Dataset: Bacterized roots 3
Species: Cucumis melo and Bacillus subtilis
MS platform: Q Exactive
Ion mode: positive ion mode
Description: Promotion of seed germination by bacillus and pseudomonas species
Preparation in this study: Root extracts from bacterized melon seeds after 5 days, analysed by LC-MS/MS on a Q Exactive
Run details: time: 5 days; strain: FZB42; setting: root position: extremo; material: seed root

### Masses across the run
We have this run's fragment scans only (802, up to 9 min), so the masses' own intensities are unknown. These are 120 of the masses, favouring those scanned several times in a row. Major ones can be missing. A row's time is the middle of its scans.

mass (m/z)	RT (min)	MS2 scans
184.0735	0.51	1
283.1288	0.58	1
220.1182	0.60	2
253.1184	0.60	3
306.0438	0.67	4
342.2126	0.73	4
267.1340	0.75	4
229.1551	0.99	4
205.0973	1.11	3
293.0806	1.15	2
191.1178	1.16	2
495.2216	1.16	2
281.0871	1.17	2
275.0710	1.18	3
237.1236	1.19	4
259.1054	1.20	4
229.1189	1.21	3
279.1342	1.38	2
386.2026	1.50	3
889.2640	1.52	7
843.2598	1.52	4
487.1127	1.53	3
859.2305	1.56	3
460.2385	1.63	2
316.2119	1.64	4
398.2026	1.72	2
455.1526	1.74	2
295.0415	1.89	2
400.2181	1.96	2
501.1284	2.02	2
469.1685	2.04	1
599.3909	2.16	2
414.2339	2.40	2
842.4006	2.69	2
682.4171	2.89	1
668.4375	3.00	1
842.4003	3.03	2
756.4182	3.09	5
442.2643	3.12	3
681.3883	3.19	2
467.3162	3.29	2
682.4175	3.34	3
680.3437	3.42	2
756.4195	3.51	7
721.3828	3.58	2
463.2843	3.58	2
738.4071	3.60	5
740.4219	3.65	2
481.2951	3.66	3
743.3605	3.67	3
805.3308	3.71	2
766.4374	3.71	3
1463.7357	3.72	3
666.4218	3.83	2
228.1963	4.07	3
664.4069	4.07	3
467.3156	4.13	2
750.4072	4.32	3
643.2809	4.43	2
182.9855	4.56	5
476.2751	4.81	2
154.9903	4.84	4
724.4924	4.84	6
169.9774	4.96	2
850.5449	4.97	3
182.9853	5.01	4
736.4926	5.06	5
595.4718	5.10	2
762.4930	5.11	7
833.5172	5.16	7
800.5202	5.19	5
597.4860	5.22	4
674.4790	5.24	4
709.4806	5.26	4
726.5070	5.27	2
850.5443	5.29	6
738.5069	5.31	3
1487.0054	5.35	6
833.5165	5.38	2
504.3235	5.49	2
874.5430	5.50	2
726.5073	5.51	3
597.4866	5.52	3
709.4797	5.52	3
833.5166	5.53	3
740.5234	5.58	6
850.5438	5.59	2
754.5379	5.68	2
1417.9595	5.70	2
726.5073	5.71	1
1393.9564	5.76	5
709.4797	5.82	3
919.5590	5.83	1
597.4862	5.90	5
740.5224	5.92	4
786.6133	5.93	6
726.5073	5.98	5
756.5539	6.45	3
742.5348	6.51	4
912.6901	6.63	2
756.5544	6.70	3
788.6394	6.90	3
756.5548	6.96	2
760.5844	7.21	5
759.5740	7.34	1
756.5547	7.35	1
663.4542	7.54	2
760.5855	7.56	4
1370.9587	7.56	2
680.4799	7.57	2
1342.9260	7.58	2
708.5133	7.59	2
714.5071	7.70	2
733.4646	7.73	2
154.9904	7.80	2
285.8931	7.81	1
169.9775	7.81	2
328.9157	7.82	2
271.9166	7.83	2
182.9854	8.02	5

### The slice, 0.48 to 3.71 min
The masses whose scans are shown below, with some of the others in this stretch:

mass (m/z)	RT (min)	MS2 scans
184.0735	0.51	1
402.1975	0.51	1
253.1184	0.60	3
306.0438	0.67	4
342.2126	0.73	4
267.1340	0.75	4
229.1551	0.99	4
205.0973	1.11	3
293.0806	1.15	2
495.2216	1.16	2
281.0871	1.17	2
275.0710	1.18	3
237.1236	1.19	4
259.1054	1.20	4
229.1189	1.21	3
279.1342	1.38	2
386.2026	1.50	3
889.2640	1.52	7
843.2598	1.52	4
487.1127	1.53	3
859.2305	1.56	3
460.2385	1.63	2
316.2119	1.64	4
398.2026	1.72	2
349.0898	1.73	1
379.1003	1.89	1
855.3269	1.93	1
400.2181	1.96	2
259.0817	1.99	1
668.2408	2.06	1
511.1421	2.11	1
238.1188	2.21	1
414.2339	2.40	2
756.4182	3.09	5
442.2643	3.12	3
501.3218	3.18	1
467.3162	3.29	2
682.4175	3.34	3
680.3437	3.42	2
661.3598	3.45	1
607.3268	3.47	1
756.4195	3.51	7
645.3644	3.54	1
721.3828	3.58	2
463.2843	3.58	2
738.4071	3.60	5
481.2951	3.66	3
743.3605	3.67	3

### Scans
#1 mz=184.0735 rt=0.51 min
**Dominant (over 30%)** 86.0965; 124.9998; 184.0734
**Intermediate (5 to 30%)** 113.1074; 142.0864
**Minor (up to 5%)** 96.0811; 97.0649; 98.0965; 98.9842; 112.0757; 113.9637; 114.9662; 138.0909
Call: The ion is C5H15NO4P+. Confidence 1.00.
Assigned peaks: 86.0965: C5H12N+ (loss of H3PO4) | 98.9842: H4O4P+ (loss of C5H11N) | 124.9998: C2H6O4P+ (loss of C3H9N) | 184.0734: C5H15NO4P+ (precursor)

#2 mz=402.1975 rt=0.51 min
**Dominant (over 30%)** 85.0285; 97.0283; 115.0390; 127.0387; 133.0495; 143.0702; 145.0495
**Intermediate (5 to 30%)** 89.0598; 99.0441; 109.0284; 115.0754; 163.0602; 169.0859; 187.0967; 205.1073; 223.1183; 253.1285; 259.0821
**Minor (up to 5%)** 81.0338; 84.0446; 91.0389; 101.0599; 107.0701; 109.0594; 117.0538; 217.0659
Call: Likely formula C15H28O11 ([M+NH4]+, ion C15H32NO11+). Confidence 0.99.
Assigned peaks: 85.0285: C4H5O2+ | 89.0598: C4H9O2+ | 97.0283: C5H5O2+ | 99.0441: C5H7O2+ | 109.0284: C6H5O2+ | 115.0390: C5H7O3+ | 115.0754: C6H11O2+ | 117.0538: C5H9O3+ | 127.0387: C6H7O3+ | 133.0495: C5H9O4+ | 143.0702: C7H11O3+ | 145.0495: C6H9O4+ | 163.0602: C6H11O5+ | 169.0859: C9H13O3+ | 187.0967: C9H15O4+ | 205.1073: C9H17O5+ | 223.1183: C9H19O6+ | 253.1285: C10H21O7+

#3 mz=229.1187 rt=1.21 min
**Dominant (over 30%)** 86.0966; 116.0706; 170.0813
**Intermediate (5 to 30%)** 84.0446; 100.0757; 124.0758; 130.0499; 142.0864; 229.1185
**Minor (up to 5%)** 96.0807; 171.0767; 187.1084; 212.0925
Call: Likely formula C10H16N2O4 ([M+H]+, ion C10H17N2O4+). Confidence 0.86. Likely class: Carboxylic acids and derivatives.
Assigned peaks: 84.0446: C4H6NO+ | 86.0966: C5H12N+ | 100.0757: C5H10NO+ | 116.0706: C5H10NO2+ | 124.0758: C7H10NO+ | 130.0499: C5H8NO3+ (loss of C5H9NO) | 142.0864: C7H12NO2+ (loss of C3H5NO2) | 170.0813: C8H12NO3+ (loss of C2H5NO) | 171.0767: C7H11N2O3+ (loss of C3H6O) | 229.1185: C10H17N2O4+ (precursor)

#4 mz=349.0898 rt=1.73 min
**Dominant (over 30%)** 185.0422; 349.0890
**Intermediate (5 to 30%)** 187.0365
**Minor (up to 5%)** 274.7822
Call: The ion is C15H18NaO8+. Confidence 0.99.
Ranked candidates for C15H18O8 [M+Na]+: 0.14 O=C(O)C=Cc1ccc(OC2OC(CO)C(O)C(O)C2O)cc1 | 0.12 Coumaroyl Hexoside, O=C(C=Cc1ccc(O)cc1)OC1OC(CO)C(O)C(O)C1O | 0.06 O=C(C=C(O)c1ccccc1)OC1OC(CO)C(O)C(O)C1O | 0.06 O=C(O)C=Cc1ccccc1OC1OC(CO)C(O)C(O)C1O | 0.62 none of these
Assigned peaks: 185.0422: C6H10NaO5+ | 187.0365: C9H8NaO3+ | 349.0890: C15H18NaO8+ (precursor)

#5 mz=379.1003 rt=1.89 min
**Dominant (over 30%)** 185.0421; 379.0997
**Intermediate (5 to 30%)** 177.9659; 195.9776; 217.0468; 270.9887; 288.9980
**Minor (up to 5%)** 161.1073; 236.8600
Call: Likely formula C16H20O9 ([M+Na]+, ion C16H20NaO9+). Confidence 0.97.
Ranked candidates for C16H20O9 [M+Na]+: 0.13 Feruloyl Hexoside, COc1cc(C=CC(=O)OC2OC(CO)C(O)C(O)C2O)ccc1O | 0.09 COc1cc(C=CC(=O)O)ccc1OC1OC(CO)C(O)C(O)C1O | 0.04 COc1ccc(C=CC(=O)OC2OC(CO)C(O)C(O)C2O)cc1O | 0.04 COc1ccc(C=CC(=O)O)cc1OC1OC(CO)C(O)C(O)C1O | 0.70 none of these
Assigned peaks: 185.0421: C6H10NaO5+ | 217.0468: C10H10NaO4+ | 379.0997: C16H20NaO9+ (precursor)

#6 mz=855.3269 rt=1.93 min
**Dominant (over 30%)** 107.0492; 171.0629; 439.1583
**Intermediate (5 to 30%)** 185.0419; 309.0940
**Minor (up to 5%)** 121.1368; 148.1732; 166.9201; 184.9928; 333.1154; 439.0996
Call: The ion is C38H56NaO20+. Confidence 0.96. Likely class: Organooxygen compounds.
Assigned peaks: 107.0492: C7H7O+ | 171.0629: C6H12NaO4+ | 185.0419: C6H10NaO5+ | 309.0940: C13H18NaO7+

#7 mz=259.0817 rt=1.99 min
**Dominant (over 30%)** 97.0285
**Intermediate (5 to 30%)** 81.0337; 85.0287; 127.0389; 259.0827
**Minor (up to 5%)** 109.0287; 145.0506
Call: The ion is C11H15O7+. Confidence 1.00.
Ranked candidates: 0.19 Ranunculin, O=C1C=CC(COC2OC(CO)C(O)C(O)C2O)O1 as [M+H-H2O]+ | 0.09 O=CCC1OCC2OC3OC(CC=O)OC3C2O1 as [M+H]+ | 0.03 Protoanemonin hydrate glucoside, CC1(OC2OC(CO)C(O)C(O)C2O)C=CC(=O)O1 as [M+H-H2O]+ | 0.69 none of these
Assigned peaks: 81.0337: C5H5O+ | 85.0287: C4H5O2+ | 97.0285: C5H5O2+ | 109.0287: C6H5O2+ | 127.0389: C6H7O3+ | 259.0827: C11H15O7+ (precursor)

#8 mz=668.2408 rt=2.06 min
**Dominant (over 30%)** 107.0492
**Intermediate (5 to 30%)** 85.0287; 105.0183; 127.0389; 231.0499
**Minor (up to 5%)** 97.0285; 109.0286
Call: Likely formula C27H38O18 ([M+NH4]+, ion C27H42NO18+). Confidence 0.95.
Assigned peaks: 85.0287: C4H5O2+ | 97.0285: C5H5O2+ | 105.0183: C3H5O4+ | 107.0492: C7H7O+ | 127.0389: C6H7O3+ | 231.0499: C9H11O7+

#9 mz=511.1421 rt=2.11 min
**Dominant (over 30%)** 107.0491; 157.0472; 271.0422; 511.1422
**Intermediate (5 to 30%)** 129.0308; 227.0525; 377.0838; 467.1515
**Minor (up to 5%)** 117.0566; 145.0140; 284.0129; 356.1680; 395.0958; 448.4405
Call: Likely formula C21H28O13 ([M+Na]+, ion C21H28NaO13+). Confidence 0.98. Likely class: Organooxygen compounds.
Assigned peaks: 107.0491: C7H7O+ | 129.0308: C7H6NaO+ | 157.0472: C5H10NaO4+ | 227.0525: C8H12NaO6+ | 271.0422: C9H12NaO8+ | 377.0838: C16H18NaO9+ | 467.1515: C20H28NaO11+ (loss of CO2) | 511.1422: C21H28NaO13+ (precursor)

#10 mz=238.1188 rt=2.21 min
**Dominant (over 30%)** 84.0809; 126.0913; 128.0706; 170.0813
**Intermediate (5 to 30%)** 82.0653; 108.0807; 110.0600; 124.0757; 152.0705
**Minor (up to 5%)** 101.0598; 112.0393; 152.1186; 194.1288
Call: Likely formula C11H15N3O3 ([M+H]+, ion C11H16N3O3+). Confidence 0.97.
Assigned peaks: 82.0653: C5H8N+ | 84.0809: C5H10N+ | 108.0807: C7H10N+ | 110.0600: C6H8NO+ | 112.0393: C5H6NO2+ | 124.0757: C7H10NO+ | 126.0913: C7H12NO+ | 128.0706: C6H10NO2+ | 152.0705: C8H10NO2+ (loss of C3H6N2O) | 170.0813: C8H12NO3+ (loss of C3H4N2) | 194.1288: C10H16N3O+ (loss of CO2)

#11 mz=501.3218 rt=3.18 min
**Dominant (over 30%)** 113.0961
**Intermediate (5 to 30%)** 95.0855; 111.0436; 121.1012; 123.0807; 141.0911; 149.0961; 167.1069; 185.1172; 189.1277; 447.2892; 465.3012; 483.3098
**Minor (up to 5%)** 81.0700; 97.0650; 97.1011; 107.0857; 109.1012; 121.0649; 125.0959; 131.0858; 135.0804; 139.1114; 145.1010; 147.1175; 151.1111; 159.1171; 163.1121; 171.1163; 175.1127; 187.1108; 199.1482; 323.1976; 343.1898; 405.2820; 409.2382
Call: Level 3: related to the [M+H-H2O]+ ion of Cucurbitacin IIb, CC(C)(O)CCC(=O)C(C)(O)C1C(O)CC2(C)C3CC=C4C(CC(O)C(O)C4(C)C)C3(C)C(=O)CC12C, with -H2 (-2.0157 Da). Ion formula C30H45O6+. The formula is firmer than the structure.
Assigned peaks: 95.0855: C7H11+ | 97.0650: C6H9O+ | 107.0857: C8H11+ | 109.1012: C8H13+ | 111.0436: C6H7O2+ | 113.0961: C7H13O+ | 121.0649: C8H9O+ | 121.1012: C9H13+ | 123.0807: C8H11O+ | 125.0959: C8H13O+ | 131.0858: C10H11+ | 135.0804: C9H11O+ | 139.1114: C9H15O+ | 141.0911: C8H13O2+ | 149.0961: C10H13O+ | 151.1111: C10H15O+ | 159.1171: C12H15+ | 163.1121: C11H15O+ | 167.1069: C10H15O2+ | 171.1163: C13H15+ | 175.1127: C12H15O+ | 185.1172: C10H17O3+ | 187.1108: C13H15O+ | 189.1277: C13H17O+ | 447.2892: C30H39O3+ (loss of 3 H2O) | 465.3012: C30H41O4+ (loss of 2 H2O) | 483.3098: C30H43O5+ (loss of H2O)

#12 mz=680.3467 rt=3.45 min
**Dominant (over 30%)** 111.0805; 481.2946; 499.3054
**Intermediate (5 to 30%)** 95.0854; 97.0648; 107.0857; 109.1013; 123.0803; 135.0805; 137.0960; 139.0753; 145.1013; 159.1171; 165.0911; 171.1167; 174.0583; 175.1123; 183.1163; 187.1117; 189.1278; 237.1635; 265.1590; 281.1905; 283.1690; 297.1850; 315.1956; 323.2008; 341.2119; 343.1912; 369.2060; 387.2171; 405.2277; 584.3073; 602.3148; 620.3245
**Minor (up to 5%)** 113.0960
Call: Best ion formula, uncertain: C35H54NO10S+. Another ion of the same compound would help confirm this. Confidence 0.71.
Assigned peaks: 95.0854: C7H11+ | 97.0648: C6H9O+ | 107.0857: C8H11+ | 109.1013: C8H13+ | 111.0805: C7H11O+ | 113.0960: C7H13O+ | 123.0803: C8H11O+ | 135.0805: C9H11O+ | 137.0960: C9H13O+ | 139.0753: C8H11O2+ | 145.1013: C11H13+ | 159.1171: C12H15+ | 165.0911: C10H13O2+ | 171.1167: C13H15+ | 174.0583: C7H12NO2S+ | 175.1123: C12H15O+ | 183.1163: C14H15+ | 187.1117: C13H15O+ | 189.1278: C13H17O+ | 237.1635: C18H21+ | 265.1590: C19H21O+ | 281.1905: C20H25O+ | 283.1690: C19H23O2+ | 297.1850: C20H25O2+ | 315.1956: C20H27O3+ | 323.2008: C22H27O2+ | 341.2119: C22H29O3+ | 343.1912: C21H27O4+ | 369.2060: C23H29O4+ | 387.2171: C23H31O5+ | 405.2277: C23H33O6+ | 584.3073: C33H46NO6S+ | 602.3148: C33H48NO7S+ (loss of C2H6O3) | 620.3245: C33H50NO8S+ (loss of C2H4O2)

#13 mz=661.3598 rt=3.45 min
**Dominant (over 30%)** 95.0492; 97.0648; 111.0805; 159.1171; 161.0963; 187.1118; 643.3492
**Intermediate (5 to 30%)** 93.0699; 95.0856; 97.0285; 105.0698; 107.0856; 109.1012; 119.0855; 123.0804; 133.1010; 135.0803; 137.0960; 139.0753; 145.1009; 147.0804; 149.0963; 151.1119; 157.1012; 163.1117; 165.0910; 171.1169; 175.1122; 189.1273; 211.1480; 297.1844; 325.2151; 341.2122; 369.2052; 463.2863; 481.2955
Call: Likely formula C36H52O11 ([M+H]+, ion C36H53O11+). Confidence 0.72. Likely class: Steroids and steroid derivatives.
Assigned peaks: 93.0699: C7H9+ | 95.0492: C6H7O+ | 95.0856: C7H11+ | 97.0285: C5H5O2+ | 97.0648: C6H9O+ | 105.0698: C8H9+ | 107.0856: C8H11+ | 109.1012: C8H13+ | 111.0805: C7H11O+ | 119.0855: C9H11+ | 123.0804: C8H11O+ | 133.1010: C10H13+ | 135.0803: C9H11O+ | 137.0960: C9H13O+ | 139.0753: C8H11O2+ | 145.1009: C11H13+ | 147.0804: C10H11O+ | 149.0963: C10H13O+ | 151.1119: C10H15O+ | 157.1012: C12H13+ | 159.1171: C12H15+ | 161.0963: C11H13O+ | 163.1117: C11H15O+ | 165.0910: C10H13O2+ | 171.1169: C13H15+ | 175.1122: C12H15O+ | 187.1118: C13H15O+ | 189.1273: C13H17O+ | 211.1480: C16H19+ | 297.1844: C20H25O2+ | 325.2151: C22H29O2+ | 341.2122: C22H29O3+ | 369.2052: C23H29O4+ | 463.2863: C30H39O4+ | 481.2955: C30H41O5+ | 643.3492: C36H51O10+ (loss of H2O)

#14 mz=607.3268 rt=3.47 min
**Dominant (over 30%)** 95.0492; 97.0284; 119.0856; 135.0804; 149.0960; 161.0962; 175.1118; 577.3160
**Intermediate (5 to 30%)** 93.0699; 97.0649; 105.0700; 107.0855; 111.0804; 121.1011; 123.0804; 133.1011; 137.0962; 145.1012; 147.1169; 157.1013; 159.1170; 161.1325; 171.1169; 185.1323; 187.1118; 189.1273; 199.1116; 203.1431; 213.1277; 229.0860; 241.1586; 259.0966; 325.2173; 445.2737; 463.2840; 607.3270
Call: Best ion formula, uncertain: C36H47O8+. Another ion of the same compound would help confirm this. Confidence 0.89.
Assigned peaks: 93.0699: C7H9+ | 95.0492: C6H7O+ | 97.0284: C5H5O2+ | 97.0649: C6H9O+ | 105.0700: C8H9+ | 107.0855: C8H11+ | 111.0804: C7H11O+ | 119.0856: C9H11+ | 121.1011: C9H13+ | 123.0804: C8H11O+ | 133.1011: C10H13+ | 135.0804: C9H11O+ | 137.0962: C9H13O+ | 145.1012: C11H13+ | 147.1169: C11H15+ | 149.0960: C10H13O+ | 157.1013: C12H13+ | 159.1170: C12H15+ | 161.0962: C11H13O+ | 161.1325: C12H17+ | 171.1169: C13H15+ | 175.1118: C12H15O+ | 185.1323: C14H17+ | 187.1118: C13H15O+ | 189.1273: C13H17O+ | 199.1116: C14H15O+ | 203.1431: C14H19O+ | 213.1277: C15H17O+ | 229.0860: C14H13O3+ | 241.1586: C17H21O+ | 259.0966: C15H15O4+ | 325.2173: C22H29O2+ | 445.2737: C30H37O3+ | 463.2840: C30H39O4+ | 577.3160: C35H45O7+ (loss of CH2O) | 607.3270: C36H47O8+ (precursor)

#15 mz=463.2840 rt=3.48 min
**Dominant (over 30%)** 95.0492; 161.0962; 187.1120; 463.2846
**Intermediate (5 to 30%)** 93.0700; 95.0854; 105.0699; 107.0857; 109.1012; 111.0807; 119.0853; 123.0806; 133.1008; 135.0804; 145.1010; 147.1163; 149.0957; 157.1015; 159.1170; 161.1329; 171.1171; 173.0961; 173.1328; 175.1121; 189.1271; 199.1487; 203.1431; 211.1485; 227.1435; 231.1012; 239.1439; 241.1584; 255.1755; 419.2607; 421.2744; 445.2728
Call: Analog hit: Cucurbitacin D | CC(C)(O)C=CC(=O)C(C)(O)C1C(O)CC2(C)C3CC=C4C(CC(O)C(=O)C4(C)C)C3(C)C(=O)CC12C | [M+H-2H2O]+ | delta -18.0106 | -H2O. That gives C30H39O4+. The scaffold is a hypothesis.
Assigned peaks: 93.0700: C7H9+ | 95.0492: C6H7O+ | 95.0854: C7H11+ | 105.0699: C8H9+ | 107.0857: C8H11+ | 109.1012: C8H13+ | 111.0807: C7H11O+ | 119.0853: C9H11+ | 123.0806: C8H11O+ | 133.1008: C10H13+ | 135.0804: C9H11O+ | 145.1010: C11H13+ | 147.1163: C11H15+ | 149.0957: C10H13O+ | 157.1015: C12H13+ | 159.1170: C12H15+ | 161.0962: C11H13O+ | 161.1329: C12H17+ | 171.1171: C13H15+ | 175.1121: C12H15O+ | 187.1120: C13H15O+ | 189.1271: C13H17O+ | 211.1485: C16H19+ | 231.1012: C14H15O3+ | 241.1584: C17H21O+ | 421.2744: C28H37O3+ (loss of C2H2O) | 445.2728: C30H37O3+ (loss of H2O) | 463.2846: C30H39O4+ (precursor)

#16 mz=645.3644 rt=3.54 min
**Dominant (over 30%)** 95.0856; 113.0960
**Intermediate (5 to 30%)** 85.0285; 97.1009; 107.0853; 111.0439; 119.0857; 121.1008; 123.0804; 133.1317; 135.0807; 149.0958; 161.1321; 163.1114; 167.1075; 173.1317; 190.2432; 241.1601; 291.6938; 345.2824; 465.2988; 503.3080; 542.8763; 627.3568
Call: The ion is C36H53O10+. Confidence 0.96. Likely class: Steroids and steroid derivatives.
Assigned peaks: 85.0285: C4H5O2+ | 95.0856: C7H11+ | 97.1009: C7H13+ | 107.0853: C8H11+ | 111.0439: C6H7O2+ | 113.0960: C7H13O+ | 119.0857: C9H11+ | 121.1008: C9H13+ | 123.0804: C8H11O+ | 135.0807: C9H11O+ | 149.0958: C10H13O+ | 161.1321: C12H17+ | 163.1114: C11H15O+ | 167.1075: C10H15O2+ | 173.1317: C13H17+ | 241.1601: C17H21O+ | 465.2988: C30H41O4+

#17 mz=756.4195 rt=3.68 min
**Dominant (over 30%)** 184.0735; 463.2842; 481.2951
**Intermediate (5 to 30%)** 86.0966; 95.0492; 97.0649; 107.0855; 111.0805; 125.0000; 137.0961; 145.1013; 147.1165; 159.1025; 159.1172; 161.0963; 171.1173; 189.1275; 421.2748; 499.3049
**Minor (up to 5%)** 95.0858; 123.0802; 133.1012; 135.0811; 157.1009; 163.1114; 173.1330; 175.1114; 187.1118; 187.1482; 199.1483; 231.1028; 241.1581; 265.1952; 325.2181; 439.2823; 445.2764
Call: Fragments with one fitting formula: 171.1173 C13H15+, 159.1172 C12H15+, 159.1025 C8H15O3+, 147.1165 C11H15+, 145.1013 C11H13+, 107.0855 C8H11+, 97.0649 C6H9O+, 86.0966 C5H12N+.

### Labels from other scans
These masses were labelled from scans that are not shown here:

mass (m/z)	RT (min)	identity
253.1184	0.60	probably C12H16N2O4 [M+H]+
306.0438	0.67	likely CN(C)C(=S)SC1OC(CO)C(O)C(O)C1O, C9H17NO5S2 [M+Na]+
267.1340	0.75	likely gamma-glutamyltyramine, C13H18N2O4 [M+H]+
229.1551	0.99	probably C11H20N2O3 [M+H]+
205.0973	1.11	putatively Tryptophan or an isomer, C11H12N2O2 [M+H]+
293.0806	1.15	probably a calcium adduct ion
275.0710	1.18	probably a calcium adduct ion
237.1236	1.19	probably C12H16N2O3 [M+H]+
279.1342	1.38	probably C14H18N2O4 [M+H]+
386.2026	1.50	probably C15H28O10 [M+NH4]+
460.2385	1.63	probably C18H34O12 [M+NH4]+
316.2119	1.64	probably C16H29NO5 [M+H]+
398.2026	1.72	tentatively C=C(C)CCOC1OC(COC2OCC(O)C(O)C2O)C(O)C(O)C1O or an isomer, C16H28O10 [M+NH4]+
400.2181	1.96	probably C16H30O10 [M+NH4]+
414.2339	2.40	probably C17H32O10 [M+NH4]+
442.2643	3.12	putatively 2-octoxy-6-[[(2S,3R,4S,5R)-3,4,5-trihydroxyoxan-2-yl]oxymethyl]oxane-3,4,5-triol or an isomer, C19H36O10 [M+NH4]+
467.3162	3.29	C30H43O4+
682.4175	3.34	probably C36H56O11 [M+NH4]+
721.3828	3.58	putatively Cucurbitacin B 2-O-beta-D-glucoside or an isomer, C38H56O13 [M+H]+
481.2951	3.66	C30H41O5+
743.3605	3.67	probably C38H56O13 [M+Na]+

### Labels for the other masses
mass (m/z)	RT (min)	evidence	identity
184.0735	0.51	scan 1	C5H15NO4P+
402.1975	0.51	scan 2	probably C15H28O11 [M+NH4]+
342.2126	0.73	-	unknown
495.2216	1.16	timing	probably [2M+Na]+ of the molecule that gives 237.1236 (C12H16N2O3)
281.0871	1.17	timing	probably [M+2Na-H]+ of the molecule that gives 237.1236 (C12H16N2O3)
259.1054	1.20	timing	probably [M+Na]+ of the molecule that gives 237.1236 (C12H16N2O3)
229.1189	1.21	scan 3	probably C10H16N2O4 [M+H]+
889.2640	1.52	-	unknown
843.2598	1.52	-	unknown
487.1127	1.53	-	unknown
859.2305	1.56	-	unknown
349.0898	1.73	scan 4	C15H18NaO8+
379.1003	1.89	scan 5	probably C16H20O9 [M+Na]+
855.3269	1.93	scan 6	C38H56NaO20+
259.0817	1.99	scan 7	C11H15O7+
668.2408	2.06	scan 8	probably C27H38O18 [M+NH4]+
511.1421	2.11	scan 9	probably C21H28O13 [M+Na]+
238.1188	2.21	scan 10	probably C11H15N3O3 [M+H]+
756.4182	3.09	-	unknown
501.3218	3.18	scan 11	C30H45O6+
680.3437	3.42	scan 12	tentatively C35H54NO10S+
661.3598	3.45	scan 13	probably C36H52O11 [M+H]+
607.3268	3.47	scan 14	tentatively C36H47O8+
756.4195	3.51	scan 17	unknown
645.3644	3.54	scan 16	C36H53O10+
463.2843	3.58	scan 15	C30H39O4+
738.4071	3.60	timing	probably [M+NH4]+ of the molecule that gives 721.3828 (putatively Cucurbitacin B 2-O-beta-D-glucoside or an isomer)

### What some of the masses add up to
- At 1.19 min, 4 masses probably come from one molecule, C12H16N2O3: 237.1236 [M+H]+, 259.1054 [M+Na]+, 281.0871 [M+2Na-H]+ and 495.2216 [2M+Na]+.
- At 3.58 min, 2 masses probably come from one molecule, putatively Cucurbitacin B 2-O-beta-D-glucoside or an isomer (C38H56O13): 721.3828 [M+H]+ and 738.4071 [M+NH4]+.